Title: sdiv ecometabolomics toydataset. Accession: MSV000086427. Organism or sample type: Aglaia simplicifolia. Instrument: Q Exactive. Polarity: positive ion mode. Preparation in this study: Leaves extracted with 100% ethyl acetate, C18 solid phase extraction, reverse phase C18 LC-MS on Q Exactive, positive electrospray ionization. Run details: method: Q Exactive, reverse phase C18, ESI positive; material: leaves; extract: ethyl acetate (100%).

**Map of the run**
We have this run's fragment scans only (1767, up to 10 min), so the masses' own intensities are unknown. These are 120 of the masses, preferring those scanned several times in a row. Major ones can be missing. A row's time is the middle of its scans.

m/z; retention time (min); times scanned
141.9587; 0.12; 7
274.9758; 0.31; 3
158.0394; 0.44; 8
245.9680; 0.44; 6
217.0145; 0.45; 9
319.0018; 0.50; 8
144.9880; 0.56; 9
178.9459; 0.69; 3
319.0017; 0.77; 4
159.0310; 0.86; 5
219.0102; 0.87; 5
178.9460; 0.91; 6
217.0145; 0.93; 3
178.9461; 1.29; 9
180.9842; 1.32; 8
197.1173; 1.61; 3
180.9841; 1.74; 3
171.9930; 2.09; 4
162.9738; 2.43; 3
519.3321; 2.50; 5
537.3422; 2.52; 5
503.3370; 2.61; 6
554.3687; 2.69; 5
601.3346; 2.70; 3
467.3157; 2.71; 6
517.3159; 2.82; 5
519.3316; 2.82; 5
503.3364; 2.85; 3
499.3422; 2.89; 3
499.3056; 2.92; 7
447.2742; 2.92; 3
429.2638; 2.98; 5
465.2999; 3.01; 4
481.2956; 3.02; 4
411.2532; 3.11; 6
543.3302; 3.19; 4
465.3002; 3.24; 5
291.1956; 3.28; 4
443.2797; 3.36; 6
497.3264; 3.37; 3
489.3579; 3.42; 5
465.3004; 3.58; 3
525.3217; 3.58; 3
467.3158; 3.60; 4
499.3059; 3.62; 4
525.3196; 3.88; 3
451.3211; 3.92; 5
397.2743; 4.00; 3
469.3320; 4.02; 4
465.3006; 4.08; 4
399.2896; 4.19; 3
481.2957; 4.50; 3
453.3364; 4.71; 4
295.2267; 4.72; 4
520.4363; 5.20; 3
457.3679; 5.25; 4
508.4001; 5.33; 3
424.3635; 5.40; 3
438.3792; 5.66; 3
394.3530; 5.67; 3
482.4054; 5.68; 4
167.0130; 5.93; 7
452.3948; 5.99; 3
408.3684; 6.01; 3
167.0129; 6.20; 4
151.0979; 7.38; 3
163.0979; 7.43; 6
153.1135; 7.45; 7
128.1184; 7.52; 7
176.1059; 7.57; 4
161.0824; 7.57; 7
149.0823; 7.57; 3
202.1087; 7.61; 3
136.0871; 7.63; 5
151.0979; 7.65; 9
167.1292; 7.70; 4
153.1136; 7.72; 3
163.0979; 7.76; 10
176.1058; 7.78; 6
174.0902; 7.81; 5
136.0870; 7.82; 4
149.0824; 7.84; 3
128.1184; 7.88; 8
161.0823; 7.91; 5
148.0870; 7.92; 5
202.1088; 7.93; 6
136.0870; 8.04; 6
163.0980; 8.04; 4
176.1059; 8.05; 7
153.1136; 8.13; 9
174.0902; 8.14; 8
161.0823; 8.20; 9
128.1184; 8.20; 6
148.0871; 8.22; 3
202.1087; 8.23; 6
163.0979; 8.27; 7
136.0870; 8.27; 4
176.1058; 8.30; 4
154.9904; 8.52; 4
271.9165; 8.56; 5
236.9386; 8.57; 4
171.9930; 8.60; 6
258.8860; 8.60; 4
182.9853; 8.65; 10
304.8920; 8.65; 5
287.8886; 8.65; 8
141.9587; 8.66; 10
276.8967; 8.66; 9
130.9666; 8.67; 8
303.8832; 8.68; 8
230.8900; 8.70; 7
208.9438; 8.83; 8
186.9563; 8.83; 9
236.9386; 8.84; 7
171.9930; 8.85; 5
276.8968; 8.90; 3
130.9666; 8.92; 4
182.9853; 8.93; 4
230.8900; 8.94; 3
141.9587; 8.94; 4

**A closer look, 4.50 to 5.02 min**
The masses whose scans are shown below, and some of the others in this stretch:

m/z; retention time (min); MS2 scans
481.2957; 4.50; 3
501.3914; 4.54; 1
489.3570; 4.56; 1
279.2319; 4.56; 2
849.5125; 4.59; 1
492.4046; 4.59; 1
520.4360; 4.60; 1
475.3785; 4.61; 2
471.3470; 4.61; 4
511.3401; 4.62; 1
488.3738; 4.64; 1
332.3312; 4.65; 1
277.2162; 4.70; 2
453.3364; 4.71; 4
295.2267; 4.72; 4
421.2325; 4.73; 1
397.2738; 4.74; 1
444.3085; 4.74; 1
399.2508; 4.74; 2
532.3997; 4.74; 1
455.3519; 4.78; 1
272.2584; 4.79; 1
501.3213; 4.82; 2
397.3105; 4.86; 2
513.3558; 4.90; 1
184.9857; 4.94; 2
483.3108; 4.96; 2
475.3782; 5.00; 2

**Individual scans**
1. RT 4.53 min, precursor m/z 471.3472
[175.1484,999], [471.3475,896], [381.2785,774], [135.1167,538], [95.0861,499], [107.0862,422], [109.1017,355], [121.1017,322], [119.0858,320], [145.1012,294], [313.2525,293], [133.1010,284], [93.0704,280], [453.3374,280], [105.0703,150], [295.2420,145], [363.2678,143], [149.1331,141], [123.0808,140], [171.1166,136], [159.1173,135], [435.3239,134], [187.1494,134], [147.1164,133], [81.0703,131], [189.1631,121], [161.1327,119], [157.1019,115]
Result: Composition C30H47O4+; not identified further.
Assigned peaks:
471.3475 = C30H47O4+ (precursor)
453.3374 = C30H45O3+
381.2785 = C26H37O2+
313.2525 = C22H33O+
295.2420 = C22H31+
187.1494 = C14H19+
175.1484 = C13H19+
171.1166 = C13H15+
161.1327 = C12H17+
159.1173 = C12H15+
157.1019 = C12H13+
149.1331 = C11H17+
147.1164 = C11H15+
145.1012 = C11H13+
135.1167 = C10H15+
123.0808 = C8H11O+
121.1017 = C9H13+
119.0858 = C9H11+
109.1017 = C8H13+
107.0862 = C8H11+
105.0703 = C8H9+
95.0861 = C7H11+
93.0704 = C7H9+
81.0703 = C6H9+

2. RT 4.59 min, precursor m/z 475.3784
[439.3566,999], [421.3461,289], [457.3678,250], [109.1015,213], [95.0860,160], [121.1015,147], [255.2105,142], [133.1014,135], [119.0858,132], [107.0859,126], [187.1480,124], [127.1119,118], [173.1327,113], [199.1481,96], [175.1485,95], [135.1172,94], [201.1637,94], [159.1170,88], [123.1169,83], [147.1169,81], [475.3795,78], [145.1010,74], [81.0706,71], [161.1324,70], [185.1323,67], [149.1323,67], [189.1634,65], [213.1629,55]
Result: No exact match. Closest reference: cholic acid, CC(CCC(=O)O)C1CCC2C3C(O)CC4CC(O)CCC4(C)C3CC(O)C12C ([M+H-H2O]+ 391.2843), shifted by +84.0939 (+C6H12). Ion formula C30H51O4+. Treat the relationship as a lead only.
Assigned peaks:
475.3795 = C30H51O4+ (precursor)
457.3678 = C30H49O3+
439.3566 = C30H47O2+
421.3461 = C30H45O+
255.2105 = C19H27+
201.1637 = C15H21+
199.1481 = C15H19+
189.1634 = C14H21+
187.1480 = C14H19+
185.1323 = C14H17+
175.1485 = C13H19+
173.1327 = C13H17+
161.1324 = C12H17+
159.1170 = C12H15+
149.1323 = C11H17+
147.1169 = C11H15+
145.1010 = C11H13+
135.1172 = C10H15+
121.1015 = C9H13+
119.0858 = C9H11+
109.1015 = C8H13+
107.0859 = C8H11+
95.0860 = C7H11+
81.0706 = C6H9+

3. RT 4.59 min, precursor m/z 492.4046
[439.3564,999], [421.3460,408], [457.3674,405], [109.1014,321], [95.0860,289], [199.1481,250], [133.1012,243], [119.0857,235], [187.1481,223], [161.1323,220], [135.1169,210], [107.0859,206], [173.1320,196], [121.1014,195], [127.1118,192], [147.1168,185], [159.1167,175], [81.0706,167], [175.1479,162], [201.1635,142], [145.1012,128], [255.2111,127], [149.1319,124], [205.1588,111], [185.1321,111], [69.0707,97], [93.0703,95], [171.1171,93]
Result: Ion C30H54NO4+, likely [M+NH4]+ of C30H50O4; structure open.
Assigned peaks:
457.3674 = C30H49O3+
439.3564 = C30H47O2+
421.3460 = C30H45O+
255.2111 = C19H27+
205.1588 = C14H21O+
201.1635 = C15H21+
199.1481 = C15H19+
187.1481 = C14H19+
185.1321 = C14H17+
175.1479 = C13H19+
171.1171 = C13H15+
161.1323 = C12H17+
159.1167 = C12H15+
147.1168 = C11H15+
145.1012 = C11H13+
135.1169 = C10H15+
127.1118 = C8H15O+
121.1014 = C9H13+
119.0857 = C9H11+
109.1014 = C8H13+
107.0859 = C8H11+
95.0860 = C7H11+
93.0703 = C7H9+
81.0706 = C6H9+
69.0707 = C5H9+

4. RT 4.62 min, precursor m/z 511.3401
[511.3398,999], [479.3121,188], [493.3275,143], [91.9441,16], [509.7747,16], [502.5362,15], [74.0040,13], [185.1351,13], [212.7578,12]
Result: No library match. Tentative formulas, best first: C27H47N2O7+ 0.15.

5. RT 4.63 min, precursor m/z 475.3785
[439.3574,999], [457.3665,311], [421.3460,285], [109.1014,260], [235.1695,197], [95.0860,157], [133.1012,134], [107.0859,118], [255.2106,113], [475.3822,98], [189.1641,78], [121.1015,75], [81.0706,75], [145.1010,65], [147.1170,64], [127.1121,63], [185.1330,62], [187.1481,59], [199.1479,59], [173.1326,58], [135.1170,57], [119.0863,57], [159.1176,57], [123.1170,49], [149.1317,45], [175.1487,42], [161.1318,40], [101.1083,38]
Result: Appears at about the same time as scan 3, and the two masses fit one molecule, C30H50O4, as [M+NH4]+ there and [M+H]+ here. So this ion is probably C30H51O4+.
Assigned peaks:
475.3822 = C30H51O4+ (precursor)
439.3574 = C30H47O2+
421.3460 = C30H45O+
255.2106 = C19H27+
235.1695 = C15H23O2+
199.1479 = C15H19+
189.1641 = C14H21+
187.1481 = C14H19+
185.1330 = C14H17+
175.1487 = C13H19+
173.1326 = C13H17+
159.1176 = C12H15+
147.1170 = C11H15+
145.1010 = C11H13+
135.1170 = C10H15+
127.1121 = C8H15O+
123.1170 = C9H15+
121.1015 = C9H13+
119.0863 = C9H11+
109.1014 = C8H13+
107.0859 = C8H11+
95.0860 = C7H11+
81.0706 = C6H9+

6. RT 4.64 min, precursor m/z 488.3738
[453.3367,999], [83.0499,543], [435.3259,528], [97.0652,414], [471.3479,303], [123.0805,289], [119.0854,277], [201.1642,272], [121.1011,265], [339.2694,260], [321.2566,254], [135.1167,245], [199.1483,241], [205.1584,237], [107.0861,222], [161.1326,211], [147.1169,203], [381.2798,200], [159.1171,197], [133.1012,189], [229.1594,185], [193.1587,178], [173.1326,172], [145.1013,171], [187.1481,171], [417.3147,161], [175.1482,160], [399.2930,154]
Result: Composition C30H50NO4+; not identified further.
Assigned peaks:
471.3479 = C30H47O4+
453.3367 = C30H45O3+
435.3259 = C30H43O2+
417.3147 = C30H41O+
339.2694 = C24H35O+
229.1594 = C16H21O+
205.1584 = C14H21O+
201.1642 = C15H21+
199.1483 = C15H19+
193.1587 = C13H21O+
187.1481 = C14H19+
175.1482 = C13H19+
173.1326 = C13H17+
161.1326 = C12H17+
159.1171 = C12H15+
147.1169 = C11H15+
145.1013 = C11H13+
135.1167 = C10H15+
123.0805 = C8H11O+
121.1011 = C9H13+
119.0854 = C9H11+
107.0861 = C8H11+
97.0652 = C6H9O+
83.0499 = C5H7O+

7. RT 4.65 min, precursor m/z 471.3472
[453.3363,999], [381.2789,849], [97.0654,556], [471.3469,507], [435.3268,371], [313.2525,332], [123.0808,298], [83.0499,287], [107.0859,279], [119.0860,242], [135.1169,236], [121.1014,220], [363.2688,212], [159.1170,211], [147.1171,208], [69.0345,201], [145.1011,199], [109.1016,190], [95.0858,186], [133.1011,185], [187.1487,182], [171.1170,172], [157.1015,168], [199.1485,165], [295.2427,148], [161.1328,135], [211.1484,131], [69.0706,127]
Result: Level 3: related to the [M+H-H2O]+ ion of Alisol F 24-acetate, CC(=O)OC(C1CC(C)C2=C3CC(O)C4C5(C)CCC(=O)C(C)(C)C5CCC4(C)C3(C)CC2O1)C(C)(C)O, with -C2H2O (-42.0106 Da). Ion formula C30H47O4+. The formula is firmer than the structure.
Assigned peaks:
471.3469 = C30H47O4+ (precursor)
453.3363 = C30H45O3+
435.3268 = C30H43O2+
381.2789 = C26H37O2+
295.2427 = C22H31+
211.1484 = C16H19+
199.1485 = C15H19+
187.1487 = C14H19+
171.1170 = C13H15+
161.1328 = C12H17+
159.1170 = C12H15+
157.1015 = C12H13+
147.1171 = C11H15+
145.1011 = C11H13+
135.1169 = C10H15+
121.1014 = C9H13+
119.0860 = C9H11+
109.1016 = C8H13+
107.0859 = C8H11+
95.0858 = C7H11+
83.0499 = C5H7O+
69.0706 = C5H9+

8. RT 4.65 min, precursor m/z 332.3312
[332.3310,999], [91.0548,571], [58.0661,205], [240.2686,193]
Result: [M]+ of C23H42N: Benzyl-dimethyl-tetradecylammonium, CCCCCCCCCCCCCC[N+](C)(C)Cc1ccccc1, or an isomer much like it.
Assigned peaks:
332.3310 = C23H42N+ (precursor)
240.2686 = C16H34N+
91.0548 = C7H7+
58.0661 = C3H8N+

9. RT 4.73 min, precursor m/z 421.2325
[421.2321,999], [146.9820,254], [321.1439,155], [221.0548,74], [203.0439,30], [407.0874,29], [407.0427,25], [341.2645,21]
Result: Ion C18H39NaO7P+, likely [M+Na]+ of C18H39O7P; structure open.
Ranked candidates for C18H39O7P [M+Na]+:
Tri(butoxyethyl)phosphate, CCCCOCCOP(=O)(OCCOCCCC)OCCOCCCC: 0.17
not listed: 0.83
Assigned peaks:
421.2321 = C18H39NaO7P+ (precursor)
321.1439 = C12H27NaO6P+
221.0548 = C6H15NaO5P+
146.9820 = C2H5NaO4P+

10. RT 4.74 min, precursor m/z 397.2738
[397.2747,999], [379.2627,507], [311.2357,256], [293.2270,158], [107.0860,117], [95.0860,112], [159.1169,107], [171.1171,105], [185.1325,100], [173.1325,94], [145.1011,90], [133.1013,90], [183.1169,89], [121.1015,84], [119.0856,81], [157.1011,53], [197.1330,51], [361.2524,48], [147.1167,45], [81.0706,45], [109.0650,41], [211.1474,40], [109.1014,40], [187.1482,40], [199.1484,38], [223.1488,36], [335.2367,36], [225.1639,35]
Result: Composition C26H37O3+; not identified further.
Assigned peaks:
397.2747 = C26H37O3+ (precursor)
379.2627 = C26H35O2+
361.2524 = C26H33O+
335.2367 = C24H31O+
293.2270 = C22H29+
225.1639 = C17H21+
223.1488 = C17H19+
199.1484 = C15H19+
197.1330 = C15H17+
187.1482 = C14H19+
185.1325 = C14H17+
183.1169 = C14H15+
173.1325 = C13H17+
171.1171 = C13H15+
159.1169 = C12H15+
157.1011 = C12H13+
147.1167 = C11H15+
145.1011 = C11H13+
121.1015 = C9H13+
119.0856 = C9H11+
109.1014 = C8H13+
109.0650 = C7H9O+
107.0860 = C8H11+
95.0860 = C7H11+
81.0706 = C6H9+

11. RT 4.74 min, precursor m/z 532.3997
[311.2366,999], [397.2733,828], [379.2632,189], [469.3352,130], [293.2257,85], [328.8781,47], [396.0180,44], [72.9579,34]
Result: Ion formula probably C32H54NO5+.

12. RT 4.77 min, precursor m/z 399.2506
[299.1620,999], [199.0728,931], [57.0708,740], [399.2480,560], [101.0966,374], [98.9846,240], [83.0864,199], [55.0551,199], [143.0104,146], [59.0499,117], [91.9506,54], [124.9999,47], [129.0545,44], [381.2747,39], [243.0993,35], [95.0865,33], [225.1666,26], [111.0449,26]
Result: Appears at about the same time as scan 9, and the two masses fit one molecule, C18H39O7P, as [M+Na]+ there and [M+H]+ here. Level 2: Tri(butoxyethyl)phosphate | C18H39O7P | [M+H]+ | CCCCOCCOP(=O)(OCCOCCCC)OCCOCCCC A positional isomer or stereoisomer could give the same spectrum.
Assigned peaks:
399.2480 = C18H40O7P+ (precursor)
299.1620 = C12H28O6P+
243.0993 = C8H20O6P+
199.0728 = C6H16O5P+
143.0104 = C2H8O5P+
124.9999 = C2H6O4P+
101.0966 = C6H13O+
98.9846 = H4O4P+
83.0864 = C6H11+
59.0499 = C3H7O+
57.0708 = C4H9+
55.0551 = C4H7+

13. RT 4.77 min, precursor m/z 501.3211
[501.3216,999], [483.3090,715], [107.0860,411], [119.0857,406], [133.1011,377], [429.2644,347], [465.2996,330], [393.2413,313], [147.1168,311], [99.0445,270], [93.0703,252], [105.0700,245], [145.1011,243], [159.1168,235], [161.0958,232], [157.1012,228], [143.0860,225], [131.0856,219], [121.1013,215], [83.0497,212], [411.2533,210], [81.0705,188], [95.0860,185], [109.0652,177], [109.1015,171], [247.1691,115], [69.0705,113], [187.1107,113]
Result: Composition C30H45O6+; not identified further.
Assigned peaks:
501.3216 = C30H45O6+ (precursor)
465.2996 = C30H41O4+
429.2644 = C26H37O5+
411.2533 = C26H35O4+
247.1691 = C16H23O2+
161.0958 = C11H13O+
159.1168 = C12H15+
157.1012 = C12H13+
147.1168 = C11H15+
145.1011 = C11H13+
143.0860 = C11H11+
131.0856 = C10H11+
121.1013 = C9H13+
119.0857 = C9H11+
109.1015 = C8H13+
109.0652 = C7H9O+
107.0860 = C8H11+
105.0700 = C8H9+
99.0445 = C5H7O2+
95.0860 = C7H11+
93.0703 = C7H9+
83.0497 = C5H7O+
81.0705 = C6H9+
69.0705 = C5H9+

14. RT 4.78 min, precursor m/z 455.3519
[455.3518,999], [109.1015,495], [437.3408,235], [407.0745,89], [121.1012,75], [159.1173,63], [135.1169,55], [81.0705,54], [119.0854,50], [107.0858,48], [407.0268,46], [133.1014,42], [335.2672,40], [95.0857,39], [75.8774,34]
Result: Composition C30H47O3+; not identified further.
Assigned peaks:
455.3518 = C30H47O3+ (precursor)
159.1173 = C12H15+
135.1169 = C10H15+
121.1012 = C9H13+
119.0854 = C9H11+
109.1015 = C8H13+
107.0858 = C8H11+
95.0857 = C7H11+
81.0705 = C6H9+

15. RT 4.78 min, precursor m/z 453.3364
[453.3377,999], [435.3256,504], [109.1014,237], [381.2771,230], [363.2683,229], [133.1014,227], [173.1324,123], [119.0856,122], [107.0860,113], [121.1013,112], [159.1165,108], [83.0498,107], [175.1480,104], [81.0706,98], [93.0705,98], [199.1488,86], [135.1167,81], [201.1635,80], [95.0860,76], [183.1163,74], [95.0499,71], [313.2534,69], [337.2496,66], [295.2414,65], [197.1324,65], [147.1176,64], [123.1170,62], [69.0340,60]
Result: Composition C30H45O3+; not identified further.
Assigned peaks:
453.3377 = C30H45O3+ (precursor)
435.3256 = C30H43O2+
363.2683 = C26H35O+
313.2534 = C22H33O+
201.1635 = C15H21+
199.1488 = C15H19+
197.1324 = C15H17+
175.1480 = C13H19+
173.1324 = C13H17+
159.1165 = C12H15+
147.1176 = C11H15+
135.1167 = C10H15+
123.1170 = C9H15+
121.1013 = C9H13+
119.0856 = C9H11+
109.1014 = C8H13+
107.0860 = C8H11+
95.0860 = C7H11+
95.0499 = C6H7O+
93.0705 = C7H9+
83.0498 = C5H7O+
81.0706 = C6H9+
69.0340 = C4H5O+

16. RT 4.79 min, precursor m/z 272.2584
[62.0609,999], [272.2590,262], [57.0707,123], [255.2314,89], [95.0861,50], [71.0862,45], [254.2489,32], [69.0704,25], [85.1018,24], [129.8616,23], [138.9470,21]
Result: Neutral formula C16H33NO2 ([M+H]+); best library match Myristoyl Ethanolamide, SMILES C(=O)(CCCCCCCCCCCCC)NCCO. Lipid shorthand: NAE 14:0. The spectrum does not place double bonds or branches.
Assigned peaks:
272.2590 = C16H34NO2+ (precursor)
254.2489 = C16H32NO+
95.0861 = C7H11+
85.1018 = C6H13+
71.0862 = C5H11+
69.0704 = C5H9+
62.0609 = C2H8NO+
57.0707 = C4H9+

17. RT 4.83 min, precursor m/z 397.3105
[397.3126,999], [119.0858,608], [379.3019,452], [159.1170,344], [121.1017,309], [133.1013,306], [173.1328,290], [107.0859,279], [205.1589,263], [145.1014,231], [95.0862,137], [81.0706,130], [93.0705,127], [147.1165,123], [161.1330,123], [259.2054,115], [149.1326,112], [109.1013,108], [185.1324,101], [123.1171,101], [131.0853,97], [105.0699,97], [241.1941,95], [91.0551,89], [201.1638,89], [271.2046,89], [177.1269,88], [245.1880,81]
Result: Composition C27H41O2+; not identified further.
Assigned peaks:
397.3126 = C27H41O2+ (precursor)
379.3019 = C27H39O+
259.2054 = C18H27O+
205.1589 = C14H21O+
201.1638 = C15H21+
185.1324 = C14H17+
173.1328 = C13H17+
161.1330 = C12H17+
159.1170 = C12H15+
149.1326 = C11H17+
147.1165 = C11H15+
145.1014 = C11H13+
131.0853 = C10H11+
123.1171 = C9H15+
121.1017 = C9H13+
119.0858 = C9H11+
109.1013 = C8H13+
107.0859 = C8H11+
105.0699 = C8H9+
95.0862 = C7H11+
93.0705 = C7H9+
91.0551 = C7H7+
81.0706 = C6H9+

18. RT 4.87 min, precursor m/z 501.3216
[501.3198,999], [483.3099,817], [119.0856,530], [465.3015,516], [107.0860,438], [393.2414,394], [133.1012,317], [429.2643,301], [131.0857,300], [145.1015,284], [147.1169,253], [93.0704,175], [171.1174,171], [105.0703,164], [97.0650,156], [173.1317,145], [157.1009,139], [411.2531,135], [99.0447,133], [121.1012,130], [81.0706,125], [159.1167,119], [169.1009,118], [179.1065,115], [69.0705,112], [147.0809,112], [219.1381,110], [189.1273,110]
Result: Composition C30H45O6+; not identified further.
Assigned peaks:
501.3198 = C30H45O6+ (precursor)
483.3099 = C30H43O5+
465.3015 = C30H41O4+
429.2643 = C26H37O5+
411.2531 = C26H35O4+
219.1381 = C14H19O2+
189.1273 = C13H17O+
179.1065 = C11H15O2+
171.1174 = C13H15+
169.1009 = C13H13+
159.1167 = C12H15+
157.1009 = C12H13+
147.1169 = C11H15+
147.0809 = C10H11O+
145.1015 = C11H13+
131.0857 = C10H11+
121.1012 = C9H13+
119.0856 = C9H11+
107.0860 = C8H11+
105.0703 = C8H9+
99.0447 = C5H7O2+
97.0650 = C6H9O+
93.0704 = C7H9+
81.0706 = C6H9+
69.0705 = C5H9+

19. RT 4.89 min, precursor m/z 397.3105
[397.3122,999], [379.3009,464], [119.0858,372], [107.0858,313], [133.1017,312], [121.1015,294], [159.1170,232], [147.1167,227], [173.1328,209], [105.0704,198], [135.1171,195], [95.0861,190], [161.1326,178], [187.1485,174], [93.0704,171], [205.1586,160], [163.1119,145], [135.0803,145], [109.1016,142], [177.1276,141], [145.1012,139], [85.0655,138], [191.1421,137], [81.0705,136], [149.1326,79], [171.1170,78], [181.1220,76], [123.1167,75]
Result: Composition C27H41O2+; not identified further.
Assigned peaks:
397.3122 = C27H41O2+ (precursor)
379.3009 = C27H39O+
205.1586 = C14H21O+
187.1485 = C14H19+
181.1220 = C11H17O2+
177.1276 = C12H17O+
173.1328 = C13H17+
171.1170 = C13H15+
163.1119 = C11H15O+
161.1326 = C12H17+
159.1170 = C12H15+
149.1326 = C11H17+
147.1167 = C11H15+
145.1012 = C11H13+
135.1171 = C10H15+
135.0803 = C9H11O+
123.1167 = C9H15+
121.1015 = C9H13+
119.0858 = C9H11+
109.1016 = C8H13+
107.0858 = C8H11+
105.0704 = C8H9+
95.0861 = C7H11+
93.0704 = C7H9+
85.0655 = C5H9O+
81.0705 = C6H9+

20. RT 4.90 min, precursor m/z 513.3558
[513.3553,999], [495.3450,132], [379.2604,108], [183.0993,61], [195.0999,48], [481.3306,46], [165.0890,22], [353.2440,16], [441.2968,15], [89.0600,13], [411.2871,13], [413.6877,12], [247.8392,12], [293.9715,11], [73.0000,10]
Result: Ion formula probably C30H50NaO5+.
Assigned peaks:
513.3553 = C30H50NaO5+ (precursor)
495.3450 = C30H48NaO4+
481.3306 = C29H46NaO4+
411.2871 = C25H40NaO3+
379.2604 = C24H36NaO2+
195.0999 = C9H16NaO3+
183.0993 = C8H16NaO3+
165.0890 = C8H14NaO2+

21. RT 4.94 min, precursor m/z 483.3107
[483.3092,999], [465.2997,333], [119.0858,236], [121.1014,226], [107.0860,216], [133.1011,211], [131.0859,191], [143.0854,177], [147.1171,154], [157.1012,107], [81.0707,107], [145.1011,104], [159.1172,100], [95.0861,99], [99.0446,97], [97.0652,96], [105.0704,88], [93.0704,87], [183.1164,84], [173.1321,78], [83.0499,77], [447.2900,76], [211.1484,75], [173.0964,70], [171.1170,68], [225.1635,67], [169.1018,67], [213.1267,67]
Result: Composition C30H43O5+; not identified further.
Assigned peaks:
483.3092 = C30H43O5+ (precursor)
465.2997 = C30H41O4+
447.2900 = C30H39O3+
225.1635 = C17H21+
211.1484 = C16H19+
183.1164 = C14H15+
173.1321 = C13H17+
173.0964 = C12H13O+
171.1170 = C13H15+
169.1018 = C13H13+
159.1172 = C12H15+
157.1012 = C12H13+
147.1171 = C11H15+
145.1011 = C11H13+
143.0854 = C11H11+
131.0859 = C10H11+
121.1014 = C9H13+
119.0858 = C9H11+
107.0860 = C8H11+
105.0704 = C8H9+
99.0446 = C5H7O2+
97.0652 = C6H9O+
95.0861 = C7H11+
93.0704 = C7H9+
83.0499 = C5H7O+
81.0707 = C6H9+

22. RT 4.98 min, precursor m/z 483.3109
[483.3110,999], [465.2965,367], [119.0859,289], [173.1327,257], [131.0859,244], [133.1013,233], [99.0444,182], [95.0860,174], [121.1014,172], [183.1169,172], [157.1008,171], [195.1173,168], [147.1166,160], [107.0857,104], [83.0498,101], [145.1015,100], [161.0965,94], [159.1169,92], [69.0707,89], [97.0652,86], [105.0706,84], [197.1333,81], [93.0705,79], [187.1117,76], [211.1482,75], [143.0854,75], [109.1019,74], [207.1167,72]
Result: Composition C30H43O5+; not identified further.
Assigned peaks:
483.3110 = C30H43O5+ (precursor)
211.1482 = C16H19+
207.1167 = C16H15+
197.1333 = C15H17+
195.1173 = C15H15+
187.1117 = C13H15O+
183.1169 = C14H15+
173.1327 = C13H17+
161.0965 = C11H13O+
159.1169 = C12H15+
157.1008 = C12H13+
147.1166 = C11H15+
145.1015 = C11H13+
143.0854 = C11H11+
131.0859 = C10H11+
121.1014 = C9H13+
119.0859 = C9H11+
109.1019 = C8H13+
107.0857 = C8H11+
105.0706 = C8H9+
99.0444 = C5H7O2+
97.0652 = C6H9O+
95.0860 = C7H11+
93.0705 = C7H9+
83.0498 = C5H7O+
69.0707 = C5H9+

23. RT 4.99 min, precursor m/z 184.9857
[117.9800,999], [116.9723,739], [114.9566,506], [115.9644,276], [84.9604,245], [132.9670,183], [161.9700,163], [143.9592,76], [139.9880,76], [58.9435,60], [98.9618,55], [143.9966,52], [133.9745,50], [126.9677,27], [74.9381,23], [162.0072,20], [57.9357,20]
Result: Reads as inorganic or metal-containing ion.

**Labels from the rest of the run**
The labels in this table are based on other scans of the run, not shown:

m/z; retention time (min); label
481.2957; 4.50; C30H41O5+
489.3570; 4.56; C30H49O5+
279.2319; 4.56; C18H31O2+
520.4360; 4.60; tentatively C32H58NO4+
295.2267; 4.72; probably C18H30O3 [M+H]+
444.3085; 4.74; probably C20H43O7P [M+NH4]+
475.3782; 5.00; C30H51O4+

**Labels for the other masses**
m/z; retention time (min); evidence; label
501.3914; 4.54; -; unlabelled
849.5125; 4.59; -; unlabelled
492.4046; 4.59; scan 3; probably C30H50O4 [M+NH4]+
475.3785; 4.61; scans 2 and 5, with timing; probably [M+H]+ of the molecule that gives 492.4046 (C30H50O4)
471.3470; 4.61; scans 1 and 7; C30H47O4+
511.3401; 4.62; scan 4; unlabelled
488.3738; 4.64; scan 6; C30H50NO4+
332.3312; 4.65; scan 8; Benzyl-dimethyl-tetradecylammonium or an isomer, C23H42N [M]+, usually a lab contaminant
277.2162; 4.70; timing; probably [M+H-H2O]+ of the molecule that gives 295.2267 (C18H30O3)
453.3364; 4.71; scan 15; C30H45O3+
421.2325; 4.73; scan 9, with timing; probably [M+Na]+ of the molecule that gives 399.2508 (putatively Tri(butoxyethyl)phosphate), usually a lab contaminant
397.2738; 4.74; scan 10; C26H37O3+
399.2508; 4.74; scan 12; putatively Tri(butoxyethyl)phosphate, C18H39O7P [M+H]+, usually a lab contaminant
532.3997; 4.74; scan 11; tentatively C32H54NO5+
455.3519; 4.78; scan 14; C30H47O3+
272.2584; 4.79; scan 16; putatively Myristoyl Ethanolamide or an isomer, C16H33NO2 [M+H]+
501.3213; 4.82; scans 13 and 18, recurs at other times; C30H45O6+ (perhaps background, or a peak's tail)
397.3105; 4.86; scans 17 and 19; C27H41O2+
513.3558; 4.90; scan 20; tentatively C30H50NaO5+
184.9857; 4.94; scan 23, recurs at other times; probably an inorganic or metal-containing ion (perhaps background, or a peak's tail)
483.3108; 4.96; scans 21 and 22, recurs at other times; C30H43O5+ (perhaps background, or a peak's tail)

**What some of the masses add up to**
- At 4.59 min, 2 masses probably come from one molecule, C30H50O4: 492.4046 [M+NH4]+ and 475.3785 [M+H]+.
- At 4.72 min, 2 masses probably come from one molecule, C18H30O3: 295.2267 [M+H]+ and 277.2162 [M+H-H2O]+.
- At 4.74 min, 2 masses probably come from one molecule, putatively Tri(butoxyethyl)phosphate (C18H39O7P), usually a lab contaminant: 399.2508 [M+H]+ and 421.2325 [M+Na]+.